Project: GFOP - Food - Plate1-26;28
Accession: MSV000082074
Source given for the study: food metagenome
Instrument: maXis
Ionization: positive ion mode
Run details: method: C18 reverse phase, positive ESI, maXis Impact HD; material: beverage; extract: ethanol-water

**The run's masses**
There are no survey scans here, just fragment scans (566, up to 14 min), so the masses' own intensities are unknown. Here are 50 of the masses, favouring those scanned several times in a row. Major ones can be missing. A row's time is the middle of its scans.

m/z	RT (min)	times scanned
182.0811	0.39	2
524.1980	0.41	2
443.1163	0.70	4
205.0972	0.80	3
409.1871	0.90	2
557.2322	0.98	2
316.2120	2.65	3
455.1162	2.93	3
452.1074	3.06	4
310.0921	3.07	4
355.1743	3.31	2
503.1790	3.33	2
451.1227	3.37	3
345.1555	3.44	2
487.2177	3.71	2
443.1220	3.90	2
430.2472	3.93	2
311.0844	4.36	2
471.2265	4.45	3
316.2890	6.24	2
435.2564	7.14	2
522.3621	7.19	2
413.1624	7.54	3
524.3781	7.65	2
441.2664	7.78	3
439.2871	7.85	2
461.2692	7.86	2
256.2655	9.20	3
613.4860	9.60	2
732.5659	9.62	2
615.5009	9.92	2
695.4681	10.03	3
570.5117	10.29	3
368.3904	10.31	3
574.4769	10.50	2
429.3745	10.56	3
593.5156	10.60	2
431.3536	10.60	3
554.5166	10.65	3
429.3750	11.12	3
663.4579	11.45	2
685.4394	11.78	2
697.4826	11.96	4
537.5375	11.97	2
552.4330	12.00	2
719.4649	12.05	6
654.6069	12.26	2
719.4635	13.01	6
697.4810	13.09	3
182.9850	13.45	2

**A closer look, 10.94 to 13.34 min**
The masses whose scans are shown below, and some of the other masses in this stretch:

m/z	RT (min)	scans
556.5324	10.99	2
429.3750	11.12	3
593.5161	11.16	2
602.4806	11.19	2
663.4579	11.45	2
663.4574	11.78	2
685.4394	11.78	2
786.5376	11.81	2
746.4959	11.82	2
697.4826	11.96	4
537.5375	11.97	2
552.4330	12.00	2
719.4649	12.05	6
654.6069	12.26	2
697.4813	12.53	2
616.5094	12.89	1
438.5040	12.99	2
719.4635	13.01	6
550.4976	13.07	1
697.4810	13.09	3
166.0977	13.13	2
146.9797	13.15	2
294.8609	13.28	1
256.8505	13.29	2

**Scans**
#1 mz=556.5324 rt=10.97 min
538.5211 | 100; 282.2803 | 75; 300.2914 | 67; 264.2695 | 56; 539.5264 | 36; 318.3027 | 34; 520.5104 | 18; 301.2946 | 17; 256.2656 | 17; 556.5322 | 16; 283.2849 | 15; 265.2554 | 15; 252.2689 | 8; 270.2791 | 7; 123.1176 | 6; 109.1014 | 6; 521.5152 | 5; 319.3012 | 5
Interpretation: Composition C34H70NO4+; not identified further. Class: Sphingolipids.
Peak assignments: m/z 109.1014 C8H13+; m/z 123.1176 C9H15+; m/z 252.2689 C17H34N+; m/z 264.2695 C18H34N+; m/z 270.2791 C17H36NO+; m/z 282.2803 C18H36NO+; m/z 300.2914 C18H38NO2+; m/z 520.5104 C34H66NO2+; m/z 538.5211 C34H68NO3+; m/z 556.5322 precursor

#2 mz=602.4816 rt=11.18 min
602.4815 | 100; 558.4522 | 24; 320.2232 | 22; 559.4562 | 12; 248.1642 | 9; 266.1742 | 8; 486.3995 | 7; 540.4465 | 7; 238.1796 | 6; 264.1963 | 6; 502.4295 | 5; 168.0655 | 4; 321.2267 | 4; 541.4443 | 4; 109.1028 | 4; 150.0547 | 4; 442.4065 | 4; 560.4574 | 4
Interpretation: No confident formula. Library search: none.

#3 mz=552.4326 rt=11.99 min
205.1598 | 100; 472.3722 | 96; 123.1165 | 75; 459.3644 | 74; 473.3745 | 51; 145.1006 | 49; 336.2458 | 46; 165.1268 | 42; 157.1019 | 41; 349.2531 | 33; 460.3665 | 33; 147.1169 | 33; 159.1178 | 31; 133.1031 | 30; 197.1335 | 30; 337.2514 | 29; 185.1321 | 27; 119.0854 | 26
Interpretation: Low-mass fragments fit 159.1178 C12H15+, 157.1019 C12H13+, 147.1169 C11H15+, 145.1006 C11H13+, 123.1165 C9H15+, 119.0854 C9H11+. No confident formula. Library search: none.

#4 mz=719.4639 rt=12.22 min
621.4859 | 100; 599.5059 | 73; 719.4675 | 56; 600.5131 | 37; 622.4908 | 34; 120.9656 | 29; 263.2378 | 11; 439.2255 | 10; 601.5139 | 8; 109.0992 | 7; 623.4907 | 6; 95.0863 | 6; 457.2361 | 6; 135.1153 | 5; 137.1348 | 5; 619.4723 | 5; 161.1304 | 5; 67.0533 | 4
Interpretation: Likely formula C39H69O8P ([M+Na]+, ion C39H69NaO8P+). Class: Glycerophospholipids.
Peak assignments: m/z 67.0533 C5H7+; m/z 95.0863 C7H11+; m/z 263.2378 C18H31O+; m/z 439.2255 C23H36O6P+; m/z 457.2361 C23H38O7P+; m/z 621.4859 C39H66NaO4+; m/z 719.4675 precursor

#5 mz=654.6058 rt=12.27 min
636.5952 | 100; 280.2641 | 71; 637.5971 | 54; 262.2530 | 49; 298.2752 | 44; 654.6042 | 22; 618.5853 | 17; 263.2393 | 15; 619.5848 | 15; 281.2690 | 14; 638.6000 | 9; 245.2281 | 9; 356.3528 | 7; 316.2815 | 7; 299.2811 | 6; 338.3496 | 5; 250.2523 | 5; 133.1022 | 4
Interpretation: Likely formula C40H79NO5 ([M+H]+, ion C40H80NO5+). Class: Sphingolipids.
Peak assignments: m/z 133.1022 C10H13+; m/z 250.2523 C17H32N+; m/z 262.2530 C18H32N+; m/z 280.2641 C18H34NO+; m/z 298.2752 C18H36NO2+; m/z 356.3528 C22H46NO2+; m/z 618.5853 C40H76NO3+; m/z 636.5952 C40H78NO4+; m/z 654.6042 precursor

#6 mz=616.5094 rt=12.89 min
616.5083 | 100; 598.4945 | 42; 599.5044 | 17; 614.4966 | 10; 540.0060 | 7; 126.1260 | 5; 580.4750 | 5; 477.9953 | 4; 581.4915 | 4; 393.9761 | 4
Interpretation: Neutral losses: H2O to 598.4945. Tentative formulas, best first: C42H66NO2+, score 0.34. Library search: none.

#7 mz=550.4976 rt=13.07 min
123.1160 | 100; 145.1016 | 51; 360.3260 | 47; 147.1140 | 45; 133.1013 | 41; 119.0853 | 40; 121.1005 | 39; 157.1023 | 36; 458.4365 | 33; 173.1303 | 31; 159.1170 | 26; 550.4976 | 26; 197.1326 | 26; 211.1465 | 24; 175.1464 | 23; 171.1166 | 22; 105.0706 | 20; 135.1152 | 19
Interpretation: Low-mass fragments fit 171.1166 C13H15+, 159.1170 C12H15+, 145.1016 C11H13+, 133.1013 C10H13+, 119.0853 C9H11+, 105.0706 C8H9+. No confident formula. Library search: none.

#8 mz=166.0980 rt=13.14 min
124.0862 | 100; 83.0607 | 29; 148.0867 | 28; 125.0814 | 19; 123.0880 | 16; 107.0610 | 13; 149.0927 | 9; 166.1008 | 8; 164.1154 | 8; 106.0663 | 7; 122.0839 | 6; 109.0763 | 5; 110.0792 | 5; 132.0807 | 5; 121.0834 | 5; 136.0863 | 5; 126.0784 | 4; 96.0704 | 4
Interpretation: Likely formula C8H11N3O ([M+H]+, ion C8H12N3O+).
Peak assignments: m/z 83.0607 C4H7N2+; m/z 107.0610 C6H7N2+; m/z 109.0763 C6H9N2+; m/z 124.0862 C6H10N3+; m/z 136.0863 C7H10N3+; m/z 148.0867 C8H10N3+

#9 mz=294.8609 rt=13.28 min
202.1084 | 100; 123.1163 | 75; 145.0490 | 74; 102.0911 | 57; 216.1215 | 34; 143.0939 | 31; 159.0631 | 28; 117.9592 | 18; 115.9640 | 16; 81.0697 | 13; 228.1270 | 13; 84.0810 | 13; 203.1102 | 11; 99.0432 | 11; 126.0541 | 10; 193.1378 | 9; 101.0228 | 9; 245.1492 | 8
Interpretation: Low-mass fragments fit 84.0810 C5H10N+, 81.0697 C6H9+. No confident formula. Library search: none.

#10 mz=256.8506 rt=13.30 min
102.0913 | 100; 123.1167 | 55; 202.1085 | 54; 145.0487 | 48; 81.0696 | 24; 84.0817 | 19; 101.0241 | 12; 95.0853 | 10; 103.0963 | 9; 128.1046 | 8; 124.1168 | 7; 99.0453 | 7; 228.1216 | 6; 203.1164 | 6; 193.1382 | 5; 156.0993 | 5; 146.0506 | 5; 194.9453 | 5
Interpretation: No confident formula. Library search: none.

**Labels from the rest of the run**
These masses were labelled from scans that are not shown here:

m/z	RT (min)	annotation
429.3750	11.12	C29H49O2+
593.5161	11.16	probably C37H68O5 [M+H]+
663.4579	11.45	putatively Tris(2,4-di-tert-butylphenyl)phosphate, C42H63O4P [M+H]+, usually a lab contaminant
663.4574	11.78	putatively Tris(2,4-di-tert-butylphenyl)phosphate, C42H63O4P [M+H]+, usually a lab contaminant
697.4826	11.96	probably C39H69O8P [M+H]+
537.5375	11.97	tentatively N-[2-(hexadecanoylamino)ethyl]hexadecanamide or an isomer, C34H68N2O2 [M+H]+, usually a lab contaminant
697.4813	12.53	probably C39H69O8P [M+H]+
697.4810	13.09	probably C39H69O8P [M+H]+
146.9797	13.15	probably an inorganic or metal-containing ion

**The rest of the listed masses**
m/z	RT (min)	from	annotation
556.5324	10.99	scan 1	C34H70NO4+
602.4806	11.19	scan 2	unknown
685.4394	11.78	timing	probably [M+Na]+ of the molecule that gives 663.4574 (putatively Tris(2,4-di-tert-butylphenyl)phosphate), usually a lab contaminant
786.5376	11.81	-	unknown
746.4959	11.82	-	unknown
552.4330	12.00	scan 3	unknown
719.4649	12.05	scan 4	probably C39H69O8P [M+Na]+
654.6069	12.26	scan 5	probably C40H79NO5 [M+H]+
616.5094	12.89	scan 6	unknown
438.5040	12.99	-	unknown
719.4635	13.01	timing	probably [M+Na]+ of the molecule that gives 697.4810 (C39H69O8P)
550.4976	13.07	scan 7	unknown
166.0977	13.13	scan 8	probably C8H11N3O [M+H]+
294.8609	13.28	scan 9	unknown
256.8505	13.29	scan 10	unknown

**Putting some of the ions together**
- At 11.78 min, 2 masses probably come from one molecule, putatively Tris(2,4-di-tert-butylphenyl)phosphate (C42H63O4P), usually a lab contaminant: 663.4574 [M+H]+ and 685.4394 [M+Na]+.
- At 13.09 min, 2 masses probably come from one molecule, C39H69O8P: 697.4810 [M+H]+ and 719.4635 [M+Na]+.